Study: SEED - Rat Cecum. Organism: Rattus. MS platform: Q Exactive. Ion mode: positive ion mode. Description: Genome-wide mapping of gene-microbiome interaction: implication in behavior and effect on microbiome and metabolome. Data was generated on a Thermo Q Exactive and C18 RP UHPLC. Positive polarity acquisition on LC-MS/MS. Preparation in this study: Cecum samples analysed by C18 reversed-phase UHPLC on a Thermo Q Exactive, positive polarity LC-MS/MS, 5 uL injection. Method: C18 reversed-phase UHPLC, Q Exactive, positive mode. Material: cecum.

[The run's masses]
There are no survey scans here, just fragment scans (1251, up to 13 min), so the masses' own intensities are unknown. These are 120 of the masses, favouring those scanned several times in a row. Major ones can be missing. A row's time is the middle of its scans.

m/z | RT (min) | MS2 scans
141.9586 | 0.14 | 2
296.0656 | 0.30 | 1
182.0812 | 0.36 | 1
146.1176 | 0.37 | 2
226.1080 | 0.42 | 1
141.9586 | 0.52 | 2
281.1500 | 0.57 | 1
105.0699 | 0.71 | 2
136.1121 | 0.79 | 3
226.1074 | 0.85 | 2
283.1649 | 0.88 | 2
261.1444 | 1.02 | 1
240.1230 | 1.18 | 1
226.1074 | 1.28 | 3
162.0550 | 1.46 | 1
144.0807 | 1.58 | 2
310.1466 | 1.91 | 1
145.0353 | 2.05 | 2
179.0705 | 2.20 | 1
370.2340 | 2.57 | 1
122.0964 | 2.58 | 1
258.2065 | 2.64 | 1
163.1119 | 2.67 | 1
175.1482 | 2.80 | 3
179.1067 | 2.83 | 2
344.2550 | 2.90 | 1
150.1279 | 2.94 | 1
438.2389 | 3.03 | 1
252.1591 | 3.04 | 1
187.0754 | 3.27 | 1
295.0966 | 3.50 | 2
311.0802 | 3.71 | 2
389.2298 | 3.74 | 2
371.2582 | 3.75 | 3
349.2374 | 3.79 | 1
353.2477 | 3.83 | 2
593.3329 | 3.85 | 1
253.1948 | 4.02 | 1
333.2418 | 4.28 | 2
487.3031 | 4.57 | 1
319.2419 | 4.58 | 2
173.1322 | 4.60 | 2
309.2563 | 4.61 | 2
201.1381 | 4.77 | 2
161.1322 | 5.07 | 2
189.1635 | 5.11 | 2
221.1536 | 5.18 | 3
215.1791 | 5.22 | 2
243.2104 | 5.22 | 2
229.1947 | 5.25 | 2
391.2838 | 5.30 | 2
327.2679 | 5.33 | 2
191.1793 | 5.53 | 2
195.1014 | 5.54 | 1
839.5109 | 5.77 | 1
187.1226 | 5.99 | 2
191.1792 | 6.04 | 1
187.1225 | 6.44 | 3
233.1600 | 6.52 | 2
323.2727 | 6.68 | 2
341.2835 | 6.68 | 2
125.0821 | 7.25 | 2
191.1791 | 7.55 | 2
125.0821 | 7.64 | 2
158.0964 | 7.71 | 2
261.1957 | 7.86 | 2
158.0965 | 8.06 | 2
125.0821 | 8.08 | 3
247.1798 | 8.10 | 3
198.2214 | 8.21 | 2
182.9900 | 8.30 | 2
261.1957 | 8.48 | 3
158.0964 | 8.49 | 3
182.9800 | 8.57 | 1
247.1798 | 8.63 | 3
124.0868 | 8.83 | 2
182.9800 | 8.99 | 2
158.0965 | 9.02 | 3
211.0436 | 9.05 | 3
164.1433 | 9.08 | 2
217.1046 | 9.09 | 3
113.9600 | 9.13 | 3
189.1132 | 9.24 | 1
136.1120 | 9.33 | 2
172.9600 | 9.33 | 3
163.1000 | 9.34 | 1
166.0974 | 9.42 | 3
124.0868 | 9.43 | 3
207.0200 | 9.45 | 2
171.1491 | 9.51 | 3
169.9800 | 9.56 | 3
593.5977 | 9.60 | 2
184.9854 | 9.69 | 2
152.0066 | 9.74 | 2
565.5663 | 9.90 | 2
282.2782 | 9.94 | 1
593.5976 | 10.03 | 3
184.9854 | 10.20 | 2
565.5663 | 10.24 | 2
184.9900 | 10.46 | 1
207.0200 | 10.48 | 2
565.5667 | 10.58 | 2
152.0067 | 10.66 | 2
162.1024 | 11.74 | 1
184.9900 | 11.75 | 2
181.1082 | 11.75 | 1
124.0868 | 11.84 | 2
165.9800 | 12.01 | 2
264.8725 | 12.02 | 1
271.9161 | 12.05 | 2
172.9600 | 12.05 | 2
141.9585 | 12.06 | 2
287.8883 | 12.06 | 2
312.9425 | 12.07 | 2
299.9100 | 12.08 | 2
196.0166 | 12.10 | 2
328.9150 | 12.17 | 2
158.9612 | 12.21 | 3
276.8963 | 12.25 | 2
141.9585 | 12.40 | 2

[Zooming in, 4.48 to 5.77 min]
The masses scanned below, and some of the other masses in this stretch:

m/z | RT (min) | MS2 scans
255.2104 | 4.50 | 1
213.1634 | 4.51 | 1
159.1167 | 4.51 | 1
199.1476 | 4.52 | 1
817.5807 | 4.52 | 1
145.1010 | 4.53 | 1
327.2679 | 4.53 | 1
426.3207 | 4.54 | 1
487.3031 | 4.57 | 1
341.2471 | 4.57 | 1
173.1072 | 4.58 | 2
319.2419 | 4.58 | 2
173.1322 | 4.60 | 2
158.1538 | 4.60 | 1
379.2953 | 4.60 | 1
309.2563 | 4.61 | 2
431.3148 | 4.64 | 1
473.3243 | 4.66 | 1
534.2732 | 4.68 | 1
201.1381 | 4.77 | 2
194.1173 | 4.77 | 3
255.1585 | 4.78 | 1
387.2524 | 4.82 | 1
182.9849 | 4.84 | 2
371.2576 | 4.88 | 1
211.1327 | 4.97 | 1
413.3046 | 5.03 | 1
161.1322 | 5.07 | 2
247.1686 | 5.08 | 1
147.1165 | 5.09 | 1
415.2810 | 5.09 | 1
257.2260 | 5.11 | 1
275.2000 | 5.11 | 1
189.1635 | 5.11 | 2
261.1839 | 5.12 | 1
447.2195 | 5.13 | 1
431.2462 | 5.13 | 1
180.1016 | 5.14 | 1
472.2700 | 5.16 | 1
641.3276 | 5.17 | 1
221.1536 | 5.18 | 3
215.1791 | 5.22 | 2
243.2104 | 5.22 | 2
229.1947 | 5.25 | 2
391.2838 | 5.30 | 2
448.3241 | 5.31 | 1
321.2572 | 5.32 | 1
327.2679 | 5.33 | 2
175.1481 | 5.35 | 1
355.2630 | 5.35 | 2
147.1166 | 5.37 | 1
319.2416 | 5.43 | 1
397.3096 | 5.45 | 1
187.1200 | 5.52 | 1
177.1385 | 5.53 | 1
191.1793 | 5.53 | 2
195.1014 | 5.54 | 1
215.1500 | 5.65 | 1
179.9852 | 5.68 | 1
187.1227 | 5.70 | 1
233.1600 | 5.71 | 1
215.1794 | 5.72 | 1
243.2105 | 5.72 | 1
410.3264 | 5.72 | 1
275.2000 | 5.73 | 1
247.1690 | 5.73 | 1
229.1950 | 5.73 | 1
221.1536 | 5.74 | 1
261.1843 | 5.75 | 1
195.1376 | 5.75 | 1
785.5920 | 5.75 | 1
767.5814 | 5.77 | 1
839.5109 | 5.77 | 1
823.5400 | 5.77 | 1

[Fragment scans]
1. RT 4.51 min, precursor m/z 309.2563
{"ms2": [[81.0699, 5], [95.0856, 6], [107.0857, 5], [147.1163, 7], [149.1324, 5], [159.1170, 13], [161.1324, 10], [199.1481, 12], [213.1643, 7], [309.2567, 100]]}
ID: Best ion formula, uncertain: C23H33+. This ion alone may not settle the call.
Peak formulas, by exact mass:
- 81.0699 C6H9+
- 95.0856 C7H11+
- 107.0857 C8H11+
- 147.1163 C11H15+
- 149.1324 C11H17+
- 159.1170 C12H15+
- 161.1324 C12H17+
- 199.1481 C15H19+
- 213.1643 C16H21+ loss of C7H12
- 309.2567 precursor

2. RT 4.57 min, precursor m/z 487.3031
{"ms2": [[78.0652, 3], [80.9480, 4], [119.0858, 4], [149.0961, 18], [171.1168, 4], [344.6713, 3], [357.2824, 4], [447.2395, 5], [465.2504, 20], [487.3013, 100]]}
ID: Low-mass fragments fit 171.1168 C13H15+, 149.0961 C10H13O+, 119.0858 C9H11+. Formula: undetermined. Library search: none.

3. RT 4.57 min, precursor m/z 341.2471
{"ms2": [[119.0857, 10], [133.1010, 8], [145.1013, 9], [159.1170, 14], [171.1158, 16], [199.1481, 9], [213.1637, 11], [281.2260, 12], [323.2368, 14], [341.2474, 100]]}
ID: Ion C23H33O2+, likely [M+H-2H2O]+ of C23H36O4; structure open. Likely class: Steroids and steroid derivatives.
Peak formulas, by exact mass:
- 119.0857 C9H11+
- 133.1010 C10H13+
- 145.1013 C11H13+
- 159.1170 C12H15+
- 171.1158 C13H15+
- 199.1481 C15H19+
- 213.1637 C16H21+
- 281.2260 C21H29+ loss of C2H4O2
- 323.2368 C23H31O+ loss of H2O
- 341.2474 precursor
Structure candidates for C23H36O4 [M+H-2H2O]+, most likely first:
- 0.08 CC(CC(=O)O)C1CCC2C3C=CC4CC(O)CCC4(C)C3CC(O)C12C
- 0.03 CC(CC(=O)O)C1C=CC2C3C(O)CC4CC(O)CCC4(C)C3CCC12C (in silico)
- 0.89 something else

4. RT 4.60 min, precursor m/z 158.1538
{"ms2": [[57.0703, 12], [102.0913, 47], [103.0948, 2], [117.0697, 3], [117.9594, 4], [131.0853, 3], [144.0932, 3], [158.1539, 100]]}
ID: Ion C9H20NO+, likely [M+H]+ of C9H19NO; structure open. A better scan would help confirm this.
Peak formulas, by exact mass:
- 57.0703 C4H9+
- 102.0913 C5H12NO+ loss of C4H8
- 158.1539 precursor

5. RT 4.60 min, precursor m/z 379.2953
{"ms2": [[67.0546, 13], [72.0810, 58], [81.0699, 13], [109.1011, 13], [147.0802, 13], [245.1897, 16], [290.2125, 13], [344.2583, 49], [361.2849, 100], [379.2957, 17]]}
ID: Ion C22H39N2O3+, likely [M+H]+ of C22H38N2O3; structure open.
Peak formulas, by exact mass:
- 67.0546 C5H7+
- 72.0810 C4H10N+
- 81.0699 C6H9+
- 109.1011 C8H13+
- 147.0802 C10H11O+
- 245.1897 C17H25O+
- 290.2125 C18H28NO2+ loss of C4H11NO
- 344.2583 C22H34NO2+ loss of H2O + NH3
- 361.2849 C22H37N2O2+ loss of H2O
- 379.2957 precursor

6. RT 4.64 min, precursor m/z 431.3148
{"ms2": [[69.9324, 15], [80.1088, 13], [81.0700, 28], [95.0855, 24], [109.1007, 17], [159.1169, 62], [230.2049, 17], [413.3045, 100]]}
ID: Ion formula C27H43O4+; adduct and structure open.
Peak formulas, by exact mass:
- 81.0700 C6H9+
- 95.0855 C7H11+
- 109.1007 C8H13+
- 159.1169 C12H15+
- 413.3045 C27H41O3+ loss of H2O

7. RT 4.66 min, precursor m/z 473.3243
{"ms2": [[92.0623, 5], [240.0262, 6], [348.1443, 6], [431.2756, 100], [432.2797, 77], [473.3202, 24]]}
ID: Best ion formula, uncertain: C29H45O5+. A better scan would help confirm this.

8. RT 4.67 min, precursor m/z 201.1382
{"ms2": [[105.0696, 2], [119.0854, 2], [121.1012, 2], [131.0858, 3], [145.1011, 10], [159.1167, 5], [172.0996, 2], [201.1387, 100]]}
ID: Ion C13H17N2+, likely [M+H]+ of C13H16N2; structure open.
Peak formulas, by exact mass:
- 105.0696 C8H9+ loss of C5H8N2
- 119.0854 C9H11+ loss of C4H6N2
- 121.1012 C9H13+ loss of C4H4N2
- 131.0858 C10H11+ loss of C3H6N2
- 145.1011 C11H13+ loss of C2H4N2
- 159.1167 C12H15+ loss of CH2N2
- 172.0996 C11H12N2+•
- 201.1387 precursor

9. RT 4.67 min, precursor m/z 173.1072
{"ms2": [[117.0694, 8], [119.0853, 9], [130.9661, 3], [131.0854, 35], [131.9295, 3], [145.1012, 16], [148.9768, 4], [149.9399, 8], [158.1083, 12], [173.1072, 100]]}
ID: Ion formula C11H13N2+; adduct and structure open.
Peak formulas, by exact mass:
- 117.0694 C9H9+ loss of C2H4N2
- 119.0853 C9H11+ loss of C2H2N2
- 131.0854 C10H11+ loss of CH2N2
- 173.1072 precursor

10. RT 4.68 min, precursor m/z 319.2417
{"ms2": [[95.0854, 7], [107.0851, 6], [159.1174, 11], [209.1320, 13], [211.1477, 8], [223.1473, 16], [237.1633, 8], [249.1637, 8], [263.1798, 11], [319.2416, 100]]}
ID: Best ion formula, uncertain: C24H31+.
Peak formulas, by exact mass:
- 95.0854 C7H11+
- 107.0851 C8H11+
- 159.1174 C12H15+
- 209.1320 C16H17+
- 211.1477 C16H19+
- 223.1473 C17H19+ loss of C7H12
- 237.1633 C18H21+ loss of C6H10
- 249.1637 C19H21+ loss of C5H10
- 263.1798 C20H23+ loss of C4H8
- 319.2416 precursor

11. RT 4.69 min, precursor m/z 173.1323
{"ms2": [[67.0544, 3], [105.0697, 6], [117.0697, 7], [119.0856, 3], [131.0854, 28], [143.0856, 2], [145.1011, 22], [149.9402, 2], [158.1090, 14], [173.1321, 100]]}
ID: Ion formula C13H17+; adduct and structure open.
Peak formulas, by exact mass:
- 67.0544 C5H7+
- 105.0697 C8H9+ loss of C5H8
- 117.0697 C9H9+ loss of C4H8
- 119.0856 C9H11+ loss of C4H6
- 131.0854 C10H11+ loss of C3H6
- 143.0856 C11H11+ loss of C2H6
- 145.1011 C11H13+ loss of C2H4
- 158.1090 C12H14+•
- 173.1321 precursor

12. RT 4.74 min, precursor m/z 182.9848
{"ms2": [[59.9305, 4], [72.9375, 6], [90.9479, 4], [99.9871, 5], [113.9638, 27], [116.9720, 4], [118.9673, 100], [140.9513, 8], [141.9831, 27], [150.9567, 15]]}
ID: Reads as inorganic or metal-containing ion.

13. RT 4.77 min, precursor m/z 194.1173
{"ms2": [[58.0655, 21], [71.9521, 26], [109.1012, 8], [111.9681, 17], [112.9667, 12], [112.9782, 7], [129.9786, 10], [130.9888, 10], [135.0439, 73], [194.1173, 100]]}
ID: Ion C11H16NO2+, likely [M]+ of C11H16NO2; structure open.
Peak formulas, by exact mass:
- 58.0655 C3H8N+
- 109.1012 C8H13+ loss of C3H3NO2
- 135.0439 C8H7O2+ loss of C3H9N
- 194.1173 precursor
Structure candidates for C11H16NO2 [M]+, most likely first:
- 0.48 (4-carboxyphenyl)methyl-trimethylazanium, C[N+](C)(C)Cc1ccc(C(=O)O)cc1
- 0.03 (3-carboxyphenyl)methyl-trimethylazanium, C[N+](C)(C)Cc1cccc(C(=O)O)c1
- 0.49 something else

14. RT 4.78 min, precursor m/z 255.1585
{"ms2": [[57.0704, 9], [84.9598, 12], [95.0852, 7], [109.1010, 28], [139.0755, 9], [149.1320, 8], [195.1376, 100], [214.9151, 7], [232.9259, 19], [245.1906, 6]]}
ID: Ion C14H23O4+, likely [M+H]+ of C14H22O4; structure open.
Peak formulas, by exact mass:
- 57.0704 C4H9+
- 95.0852 C7H11+
- 109.1010 C8H13+
- 139.0755 C8H11O2+
- 149.1320 C11H17+
- 195.1376 C12H19O2+ loss of C2H4O2

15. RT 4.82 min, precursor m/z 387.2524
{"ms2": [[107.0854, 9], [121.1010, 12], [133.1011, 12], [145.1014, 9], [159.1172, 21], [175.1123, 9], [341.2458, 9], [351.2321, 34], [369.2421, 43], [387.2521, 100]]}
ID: Ion C24H35O4+, likely [M+H]+ of C24H34O4; structure open. Likely class: Steroids and steroid derivatives.
Peak formulas, by exact mass:
- 107.0854 C8H11+
- 121.1010 C9H13+
- 133.1011 C10H13+
- 145.1014 C11H13+
- 159.1172 C12H15+
- 175.1123 C12H15O+
- 351.2321 C24H31O2+ loss of 2 H2O
- 369.2421 C24H33O3+ loss of H2O
- 387.2521 precursor
Structure candidates for C24H34O4 [M+H]+, most likely first:
- 0.12 CC(CCC(=O)O)C1CCC2C3C(=O)C=C4C=C(O)CCC4(C)C3CCC12C
- 0.07 1,7-Dioxo-5beta-chol-2-en-24-oic acid, CC(CCC(=O)O)C1CCC2C3C(=O)CC4CC=CC(=O)C4(C)C3CCC12C
- 0.04 3,12-Dioxo-5beta-chol-14-en-24-oic Acid, CC(CCC(=O)O)C1CC=C2C3CCC4CC(=O)CCC4(C)C3CC(=O)C21C
- 0.77 something else

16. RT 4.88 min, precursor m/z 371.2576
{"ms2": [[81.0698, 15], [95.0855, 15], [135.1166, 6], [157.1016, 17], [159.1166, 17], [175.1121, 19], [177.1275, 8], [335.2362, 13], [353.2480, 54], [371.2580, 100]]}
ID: Ion formula C24H35O3+; adduct and structure open.
Peak formulas, by exact mass:
- 81.0698 C6H9+
- 95.0855 C7H11+
- 135.1166 C10H15+
- 157.1016 C12H13+
- 159.1166 C12H15+
- 175.1121 C12H15O+
- 177.1275 C12H17O+
- 335.2362 C24H31O+ loss of 2 H2O
- 353.2480 C24H33O2+ loss of H2O
- 371.2580 precursor
Structure candidates for C24H34O3 [M+H]+, most likely first:
- 0.05 CC(CCC(=O)O)C1CCC2C3C(=O)C=C4C=CCCC4(C)C3CCC12C (in silico)
- 0.05 3-Oxo-5beta-chola-7,9(11)-dien-24-oic Acid, CC(CCC(=O)O)C1CCC2C3=CCC4CC(=O)CCC4(C)C3=CCC21C
- 0.90 something else

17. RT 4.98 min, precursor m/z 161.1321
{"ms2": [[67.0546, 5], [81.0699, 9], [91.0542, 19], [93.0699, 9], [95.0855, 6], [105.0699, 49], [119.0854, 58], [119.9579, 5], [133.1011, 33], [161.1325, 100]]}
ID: Ion formula C12H17+; adduct and structure open.
Peak formulas, by exact mass:
- 67.0546 C5H7+ loss of C7H10
- 81.0699 C6H9+ loss of C6H8
- 91.0542 C7H7+ loss of C5H10
- 93.0699 C7H9+ loss of C5H8
- 95.0855 C7H11+ loss of C5H6
- 105.0699 C8H9+ loss of C4H8
- 119.0854 C9H11+ loss of C3H6
- 133.1011 C10H13+ loss of C2H4
- 161.1325 precursor

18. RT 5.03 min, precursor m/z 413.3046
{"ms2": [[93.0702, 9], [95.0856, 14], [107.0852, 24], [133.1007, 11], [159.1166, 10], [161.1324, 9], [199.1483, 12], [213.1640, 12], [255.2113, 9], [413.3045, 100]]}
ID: Ion formula C27H41O3+; adduct and structure open.
Peak formulas, by exact mass:
- 93.0702 C7H9+
- 95.0856 C7H11+
- 107.0852 C8H11+
- 133.1007 C10H13+
- 159.1166 C12H15+
- 161.1324 C12H17+
- 199.1483 C15H19+
- 213.1640 C16H21+
- 255.2113 C19H27+
- 413.3045 precursor

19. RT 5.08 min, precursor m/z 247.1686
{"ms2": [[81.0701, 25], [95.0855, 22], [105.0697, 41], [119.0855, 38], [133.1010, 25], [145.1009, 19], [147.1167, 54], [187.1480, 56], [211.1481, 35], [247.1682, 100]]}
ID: Ion formula C16H23O2+; adduct and structure open.
Peak formulas, by exact mass:
- 81.0701 C6H9+
- 95.0855 C7H11+
- 105.0697 C8H9+
- 119.0855 C9H11+
- 133.1010 C10H13+
- 145.1009 C11H13+
- 147.1167 C11H15+
- 187.1480 C14H19+ loss of C2H4O2
- 211.1481 C16H19+ loss of 2 H2O
- 247.1682 precursor

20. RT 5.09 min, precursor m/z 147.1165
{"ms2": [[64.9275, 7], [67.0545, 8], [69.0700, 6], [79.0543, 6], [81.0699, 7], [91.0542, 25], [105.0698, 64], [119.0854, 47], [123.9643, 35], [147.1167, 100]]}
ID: Ion formula C11H15+; adduct and structure open.
Peak formulas, by exact mass:
- 67.0545 C5H7+ loss of C6H8
- 69.0700 C5H9+ loss of C6H6
- 79.0543 C6H7+ loss of C5H8
- 81.0699 C6H9+ loss of C5H6
- 91.0542 C7H7+ loss of C4H8
- 105.0698 C8H9+ loss of C3H6
- 119.0854 C9H11+ loss of C2H4
- 147.1167 precursor

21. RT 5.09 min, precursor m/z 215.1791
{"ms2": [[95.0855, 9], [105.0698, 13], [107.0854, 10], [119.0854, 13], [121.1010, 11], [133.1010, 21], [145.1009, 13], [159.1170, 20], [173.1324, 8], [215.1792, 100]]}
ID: Ion formula C16H23+; adduct and structure open.
Peak formulas, by exact mass:
- 95.0855 C7H11+
- 105.0698 C8H9+
- 107.0854 C8H11+
- 119.0854 C9H11+ loss of C7H12
- 121.1010 C9H13+ loss of C7H10
- 133.1010 C10H13+ loss of C6H10
- 145.1009 C11H13+ loss of C5H10
- 159.1170 C12H15+ loss of C4H8
- 173.1324 C13H17+ loss of C3H6
- 215.1792 precursor

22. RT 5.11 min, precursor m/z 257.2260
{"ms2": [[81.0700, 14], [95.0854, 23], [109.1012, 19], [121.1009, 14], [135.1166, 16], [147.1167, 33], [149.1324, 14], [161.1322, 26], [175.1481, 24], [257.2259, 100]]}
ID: Ion formula C19H29+; adduct and structure open. Likely class: Steroids and steroid derivatives.
Peak formulas, by exact mass:
- 81.0700 C6H9+
- 95.0854 C7H11+
- 109.1012 C8H13+
- 121.1009 C9H13+
- 135.1166 C10H15+
- 147.1167 C11H15+
- 149.1324 C11H17+
- 161.1322 C12H17+ loss of C7H12
- 175.1481 C13H19+ loss of C6H10
- 257.2259 precursor
Structure candidates, most likely first:
- 0.14 Androstane-3,17-diol, CC12CCC3C(CCC4CC(O)CCC43C)C1CCC2O as [M+H-2H2O]+
- 0.09 CC12CCCC1C1CC=C3CC(O)CCC3(C)C1CC2 as [M+H-H2O]+
- 0.09 CC12CCCC=C1CCC1C2CCC2(C)C(O)CCC12 as [M+H-H2O]+
- 0.68 something else

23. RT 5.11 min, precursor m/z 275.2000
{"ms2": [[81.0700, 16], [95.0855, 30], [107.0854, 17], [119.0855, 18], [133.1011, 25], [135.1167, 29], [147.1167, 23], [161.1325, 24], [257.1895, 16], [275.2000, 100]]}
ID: Ion formula C18H27O2+; adduct and structure open.
Peak formulas, by exact mass:
- 81.0700 C6H9+
- 95.0855 C7H11+
- 107.0854 C8H11+
- 119.0855 C9H11+
- 133.1011 C10H13+
- 135.1167 C10H15+
- 147.1167 C11H15+
- 161.1325 C12H17+
- 257.1895 C18H25O+ loss of H2O
- 275.2000 precursor

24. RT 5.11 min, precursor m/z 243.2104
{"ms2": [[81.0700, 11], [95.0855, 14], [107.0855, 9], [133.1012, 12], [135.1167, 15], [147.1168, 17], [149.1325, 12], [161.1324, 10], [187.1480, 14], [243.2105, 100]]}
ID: Ion formula C18H27+; adduct and structure open.
Peak formulas, by exact mass:
- 81.0700 C6H9+
- 95.0855 C7H11+
- 107.0855 C8H11+
- 133.1012 C10H13+
- 135.1167 C10H15+
- 147.1168 C11H15+ loss of C7H12
- 149.1325 C11H17+ loss of C7H10
- 161.1324 C12H17+ loss of C6H10
- 187.1480 C14H19+ loss of C4H8
- 243.2105 precursor

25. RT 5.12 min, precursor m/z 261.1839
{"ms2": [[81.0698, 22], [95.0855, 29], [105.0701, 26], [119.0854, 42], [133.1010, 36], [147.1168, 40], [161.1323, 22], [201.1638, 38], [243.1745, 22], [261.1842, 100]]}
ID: Ion formula C17H25O2+; adduct and structure open.
Peak formulas, by exact mass:
- 81.0698 C6H9+
- 95.0855 C7H11+
- 105.0701 C8H9+
- 119.0854 C9H11+
- 133.1010 C10H13+
- 147.1168 C11H15+
- 161.1323 C12H17+
- 201.1638 C15H21+ loss of C2H4O2
- 243.1745 C17H23O+ loss of H2O
- 261.1842 precursor

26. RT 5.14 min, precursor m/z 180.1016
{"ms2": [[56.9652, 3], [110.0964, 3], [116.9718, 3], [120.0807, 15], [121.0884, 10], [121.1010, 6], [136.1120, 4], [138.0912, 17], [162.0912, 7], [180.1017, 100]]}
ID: Ion formula C10H14NO2+; adduct and structure open.
Peak formulas, by exact mass:
- 110.0964 C7H12N+ loss of C3H2O2
- 120.0807 C8H10N+ loss of C2H4O2
- 121.0884 C8H11N+•
- 121.1010 C9H13+ loss of CHNO2
- 136.1120 C9H14N+ loss of CO2
- 138.0912 C8H12NO+ loss of C2H2O
- 162.0912 C10H12NO+ loss of H2O
- 180.1017 precursor

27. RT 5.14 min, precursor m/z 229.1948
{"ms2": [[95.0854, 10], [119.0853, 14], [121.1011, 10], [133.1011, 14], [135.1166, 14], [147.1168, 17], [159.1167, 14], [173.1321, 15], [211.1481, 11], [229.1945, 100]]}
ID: Ion formula C17H25+; adduct and structure open.
Peak formulas, by exact mass:
- 95.0854 C7H11+
- 119.0853 C9H11+
- 121.1011 C9H13+
- 133.1011 C10H13+ loss of C7H12
- 135.1166 C10H15+ loss of C7H10
- 147.1168 C11H15+ loss of C6H10
- 159.1167 C12H15+ loss of C5H10
- 173.1321 C13H17+ loss of C4H8
- 229.1945 precursor

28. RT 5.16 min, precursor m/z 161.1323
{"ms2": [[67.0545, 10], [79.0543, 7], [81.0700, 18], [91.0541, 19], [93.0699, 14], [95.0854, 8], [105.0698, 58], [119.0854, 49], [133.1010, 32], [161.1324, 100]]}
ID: Ion formula C12H17+; adduct and structure open.
Peak formulas, by exact mass:
- 67.0545 C5H7+ loss of C7H10
- 79.0543 C6H7+ loss of C6H10
- 81.0700 C6H9+ loss of C6H8
- 91.0541 C7H7+ loss of C5H10
- 93.0699 C7H9+ loss of C5H8
- 95.0854 C7H11+ loss of C5H6
- 105.0698 C8H9+ loss of C4H8
- 119.0854 C9H11+ loss of C3H6
- 133.1010 C10H13+ loss of C2H4
- 161.1324 precursor

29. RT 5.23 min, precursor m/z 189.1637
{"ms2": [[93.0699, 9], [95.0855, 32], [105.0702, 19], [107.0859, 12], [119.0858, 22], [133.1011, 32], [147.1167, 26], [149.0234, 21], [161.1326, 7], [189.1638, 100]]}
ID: Ion formula C14H21+; adduct and structure open.
Peak formulas, by exact mass:
- 93.0699 C7H9+ loss of C7H12
- 95.0855 C7H11+ loss of C7H10
- 105.0702 C8H9+ loss of C6H12
- 107.0859 C8H11+ loss of C6H10
- 119.0858 C9H11+ loss of C5H10
- 133.1011 C10H13+ loss of C4H8
- 147.1167 C11H15+ loss of C3H6
- 161.1326 C12H17+ loss of C2H4
- 189.1638 precursor

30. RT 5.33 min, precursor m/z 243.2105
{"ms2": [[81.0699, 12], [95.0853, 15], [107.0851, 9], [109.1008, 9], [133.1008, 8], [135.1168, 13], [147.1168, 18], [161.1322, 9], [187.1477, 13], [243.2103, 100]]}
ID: Ion formula C18H27+; adduct and structure open.
Peak formulas, by exact mass:
- 81.0699 C6H9+
- 95.0853 C7H11+
- 107.0851 C8H11+
- 109.1008 C8H13+
- 133.1008 C10H13+
- 135.1168 C10H15+
- 147.1168 C11H15+ loss of C7H12
- 161.1322 C12H17+ loss of C6H10
- 187.1477 C14H19+ loss of C4H8
- 243.2103 precursor

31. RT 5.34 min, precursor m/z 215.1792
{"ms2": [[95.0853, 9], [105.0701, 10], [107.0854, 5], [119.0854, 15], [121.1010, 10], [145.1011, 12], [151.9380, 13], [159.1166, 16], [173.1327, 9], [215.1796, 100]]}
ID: Ion formula C16H23+; adduct and structure open.
Peak formulas, by exact mass:
- 95.0853 C7H11+
- 105.0701 C8H9+
- 107.0854 C8H11+
- 119.0854 C9H11+ loss of C7H12
- 121.1010 C9H13+ loss of C7H10
- 145.1011 C11H13+ loss of C5H10
- 159.1166 C12H15+ loss of C4H8
- 173.1327 C13H17+ loss of C3H6
- 215.1796 precursor

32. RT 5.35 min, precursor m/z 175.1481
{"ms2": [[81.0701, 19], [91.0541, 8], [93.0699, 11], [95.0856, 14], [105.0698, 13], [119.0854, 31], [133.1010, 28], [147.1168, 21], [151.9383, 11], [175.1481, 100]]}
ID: Ion formula C13H19+; adduct and structure open.
Peak formulas, by exact mass:
- 81.0701 C6H9+ loss of C7H10
- 91.0541 C7H7+ loss of C6H12
- 93.0699 C7H9+ loss of C6H10
- 95.0856 C7H11+ loss of C6H8
- 105.0698 C8H9+ loss of C5H10
- 119.0854 C9H11+ loss of C4H8
- 133.1010 C10H13+ loss of C3H6
- 147.1168 C11H15+ loss of C2H4
- 175.1481 precursor

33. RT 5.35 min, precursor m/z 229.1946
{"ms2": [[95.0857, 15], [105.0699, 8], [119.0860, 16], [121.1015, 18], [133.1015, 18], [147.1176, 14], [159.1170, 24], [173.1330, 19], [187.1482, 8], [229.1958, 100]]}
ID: Ion formula C17H25+; adduct and structure open.
Peak formulas, by exact mass:
- 95.0857 C7H11+
- 105.0699 C8H9+
- 119.0860 C9H11+
- 121.1015 C9H13+
- 133.1015 C10H13+ loss of C7H12
- 147.1176 C11H15+ loss of C6H10
- 159.1170 C12H15+ loss of C5H10
- 173.1330 C13H17+ loss of C4H8
- 187.1482 C14H19+ loss of C3H6
- 229.1958 precursor

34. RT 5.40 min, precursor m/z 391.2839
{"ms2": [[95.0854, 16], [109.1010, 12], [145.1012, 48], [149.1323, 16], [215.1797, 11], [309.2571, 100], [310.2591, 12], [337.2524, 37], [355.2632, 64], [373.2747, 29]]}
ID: Tentative: 12-Ketolithocholic acid (C24H38O4, [M+H]+), CC(CCC(=O)O)C1CCC2C3CCC4CC(O)CCC4(C)C3CC(=O)C12C, or a close isomer.
Peak formulas, by exact mass:
- 95.0854 C7H11+
- 109.1010 C8H13+
- 145.1012 C11H13+
- 149.1323 C11H17+
- 215.1797 C16H23+
- 309.2571 C23H33+
- 337.2524 C24H33O+ loss of 3 H2O
- 355.2632 C24H35O2+ loss of 2 H2O
- 373.2747 C24H37O3+ loss of H2O

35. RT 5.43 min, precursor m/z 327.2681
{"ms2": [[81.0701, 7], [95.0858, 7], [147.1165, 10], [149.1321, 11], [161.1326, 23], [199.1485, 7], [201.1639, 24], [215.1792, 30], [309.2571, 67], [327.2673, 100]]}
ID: Ion formula C23H35O+; adduct and structure open. Likely class: Steroids and steroid derivatives.
Peak formulas, by exact mass:
- 81.0701 C6H9+
- 95.0858 C7H11+
- 147.1165 C11H15+
- 149.1321 C11H17+
- 161.1326 C12H17+
- 199.1485 C15H19+
- 201.1639 C15H21+
- 215.1792 C16H23+
- 309.2571 C23H33+ loss of H2O
- 327.2673 precursor
Structure candidates, most likely first:
- 0.17 C=C1C=CCC23CCC4C(CCC5CC(O)CCC54C)C2CCC13 as [M+H]+
- 0.09 C#CC(C)C1CCC2C3CC=C4CC(O)CCC4(C)C3CCC12C as [M+H]+
- 0.05 CC1CC(O)CC2CCC3=C4CCC5CCCCC5C4=CCC3C12 as [M+H]+
- 0.04 C=C=CC(O)C1CCC2C3CCC4CC(O)CCC4(C)C3CCC12C as [M+H-H2O]+
- 0.65 something else

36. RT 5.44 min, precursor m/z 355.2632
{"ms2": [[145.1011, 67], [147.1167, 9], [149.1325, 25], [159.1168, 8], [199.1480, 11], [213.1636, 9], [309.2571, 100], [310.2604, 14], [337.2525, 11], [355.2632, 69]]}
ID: Comes out with scan 34, and together they fit one molecule, C24H38O4, as [M+H]+ there and [M+H-2H2O]+ here. That would make the ion C24H35O2+.
Peak formulas, by exact mass:
- 145.1011 C11H13+
- 147.1167 C11H15+
- 149.1325 C11H17+
- 159.1168 C12H15+
- 199.1480 C15H19+
- 213.1636 C16H21+
- 309.2571 C23H33+ loss of CH2O2
- 337.2525 C24H33O+ loss of H2O
- 355.2632 precursor

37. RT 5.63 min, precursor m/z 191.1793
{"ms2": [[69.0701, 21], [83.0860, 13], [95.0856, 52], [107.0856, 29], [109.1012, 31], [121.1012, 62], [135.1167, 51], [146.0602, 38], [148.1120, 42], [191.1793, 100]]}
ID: Ion formula C14H23+; adduct and structure open.
Peak formulas, by exact mass:
- 69.0701 C5H9+
- 83.0860 C6H11+
- 95.0856 C7H11+ loss of C7H12
- 107.0856 C8H11+ loss of C6H12
- 109.1012 C8H13+ loss of C6H10
- 121.1012 C9H13+ loss of C5H10
- 135.1167 C10H15+ loss of C4H8
- 191.1793 precursor

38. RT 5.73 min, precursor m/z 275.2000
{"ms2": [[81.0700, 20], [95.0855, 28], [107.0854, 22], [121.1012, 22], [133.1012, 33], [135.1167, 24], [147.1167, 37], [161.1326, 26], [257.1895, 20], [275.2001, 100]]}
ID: Ion formula C18H27O2+; adduct and structure open. Likely class: Fatty Acyls.
Peak formulas, by exact mass:
- 81.0700 C6H9+
- 95.0855 C7H11+
- 107.0854 C8H11+
- 121.1012 C9H13+
- 133.1012 C10H13+
- 135.1167 C10H15+
- 147.1167 C11H15+
- 161.1326 C12H17+
- 257.1895 C18H25O+ loss of H2O
- 275.2001 precursor

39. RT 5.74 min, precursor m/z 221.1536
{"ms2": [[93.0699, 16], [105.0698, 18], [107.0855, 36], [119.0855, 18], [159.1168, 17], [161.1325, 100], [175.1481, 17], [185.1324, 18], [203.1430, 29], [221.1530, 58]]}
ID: Ion formula C14H21O2+; adduct and structure open.
Peak formulas, by exact mass:
- 93.0699 C7H9+
- 105.0698 C8H9+
- 107.0855 C8H11+
- 119.0855 C9H11+
- 159.1168 C12H15+ loss of C2H6O2
- 161.1325 C12H17+ loss of C2H4O2
- 175.1481 C13H19+ loss of CH2O2
- 185.1324 C14H17+ loss of 2 H2O
- 203.1430 C14H19O+ loss of H2O
- 221.1530 precursor

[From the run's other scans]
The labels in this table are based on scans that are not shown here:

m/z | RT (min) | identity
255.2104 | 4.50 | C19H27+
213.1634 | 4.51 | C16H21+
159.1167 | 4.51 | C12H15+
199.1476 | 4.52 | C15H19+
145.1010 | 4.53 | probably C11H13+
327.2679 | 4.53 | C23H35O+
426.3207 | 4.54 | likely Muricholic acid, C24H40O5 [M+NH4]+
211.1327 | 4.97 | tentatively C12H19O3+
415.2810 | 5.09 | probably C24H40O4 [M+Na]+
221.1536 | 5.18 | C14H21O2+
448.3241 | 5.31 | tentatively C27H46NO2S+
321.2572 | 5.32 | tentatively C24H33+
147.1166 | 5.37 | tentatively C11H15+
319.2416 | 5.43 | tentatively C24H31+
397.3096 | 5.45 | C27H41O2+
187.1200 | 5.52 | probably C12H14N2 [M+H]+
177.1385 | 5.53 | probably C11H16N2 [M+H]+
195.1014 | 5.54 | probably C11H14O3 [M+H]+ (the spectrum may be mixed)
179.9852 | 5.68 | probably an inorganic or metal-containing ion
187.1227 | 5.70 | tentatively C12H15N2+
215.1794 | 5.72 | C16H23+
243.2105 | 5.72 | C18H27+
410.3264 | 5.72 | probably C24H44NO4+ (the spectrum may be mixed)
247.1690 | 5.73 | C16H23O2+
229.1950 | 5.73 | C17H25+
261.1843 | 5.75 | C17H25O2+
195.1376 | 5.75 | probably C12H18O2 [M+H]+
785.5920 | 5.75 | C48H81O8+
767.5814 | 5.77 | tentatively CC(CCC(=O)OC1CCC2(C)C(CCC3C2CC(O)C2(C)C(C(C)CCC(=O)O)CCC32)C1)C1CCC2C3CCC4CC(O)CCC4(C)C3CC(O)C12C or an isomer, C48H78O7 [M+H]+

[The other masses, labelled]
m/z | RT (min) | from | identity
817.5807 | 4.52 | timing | probably [2M+H]+ of the molecule that gives 426.3207 (likely Muricholic acid)
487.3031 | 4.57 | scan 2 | not assigned
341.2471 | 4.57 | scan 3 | probably C23H36O4 [M+H-2H2O]+
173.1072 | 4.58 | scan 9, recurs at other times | C11H13N2+ (perhaps background, or a peak's tail)
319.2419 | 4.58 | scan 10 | tentatively C24H31+
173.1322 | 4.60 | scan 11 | C13H17+
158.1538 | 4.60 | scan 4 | probably C9H19NO [M+H]+
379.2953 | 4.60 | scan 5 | probably C22H38N2O3 [M+H]+
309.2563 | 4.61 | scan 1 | tentatively C23H33+
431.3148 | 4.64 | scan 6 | C27H43O4+
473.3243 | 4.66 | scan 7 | tentatively C29H45O5+
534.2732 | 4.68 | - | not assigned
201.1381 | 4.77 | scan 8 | probably C13H16N2 [M+H]+
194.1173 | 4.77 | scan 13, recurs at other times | probably C11H16NO2 [M]+ (perhaps background, or a peak's tail)
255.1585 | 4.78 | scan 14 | probably C14H22O4 [M+H]+
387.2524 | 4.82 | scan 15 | probably C24H34O4 [M+H]+
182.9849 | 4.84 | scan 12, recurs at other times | probably an inorganic or metal-containing ion (perhaps background, or a peak's tail)
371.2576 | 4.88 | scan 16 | C24H35O3+
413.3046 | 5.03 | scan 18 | C27H41O3+
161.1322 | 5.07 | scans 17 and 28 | C12H17+
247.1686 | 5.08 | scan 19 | C16H23O2+
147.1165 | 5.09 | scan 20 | C11H15+
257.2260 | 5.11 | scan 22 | C19H29+
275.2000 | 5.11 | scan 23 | C18H27O2+
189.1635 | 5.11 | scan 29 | C14H21+
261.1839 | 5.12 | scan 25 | C17H25O2+
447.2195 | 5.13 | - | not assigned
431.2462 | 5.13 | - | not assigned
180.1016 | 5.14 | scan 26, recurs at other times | C10H14NO2+ (perhaps background, or a peak's tail)
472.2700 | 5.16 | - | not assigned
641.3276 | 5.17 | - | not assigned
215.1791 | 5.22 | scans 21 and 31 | C16H23+
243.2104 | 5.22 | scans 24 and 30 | C18H27+
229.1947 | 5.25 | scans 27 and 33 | C17H25+
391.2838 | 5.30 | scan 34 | tentatively 12-Ketolithocholic acid or an isomer, C24H38O4 [M+H]+
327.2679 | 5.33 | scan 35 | C23H35O+
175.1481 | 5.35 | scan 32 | C13H19+
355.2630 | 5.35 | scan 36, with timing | probably [M+H-2H2O]+ of the molecule that gives 391.2838 (tentatively 12-Ketolithocholic acid or an isomer)
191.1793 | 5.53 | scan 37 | C14H23+
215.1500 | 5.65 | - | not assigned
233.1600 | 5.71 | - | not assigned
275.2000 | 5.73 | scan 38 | C18H27O2+
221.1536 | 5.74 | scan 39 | C14H21O2+
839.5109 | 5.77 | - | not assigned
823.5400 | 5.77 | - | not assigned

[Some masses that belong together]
- At 4.54 min, 2 masses probably come from one molecule, likely Muricholic acid (C24H40O5): 426.3207 [M+NH4]+ and 817.5807 [2M+H]+.
- At 5.30 min, 2 masses probably come from one molecule, tentatively 12-Ketolithocholic acid or an isomer (C24H38O4): 391.2838 [M+H]+ and 355.2630 [M+H-2H2O]+.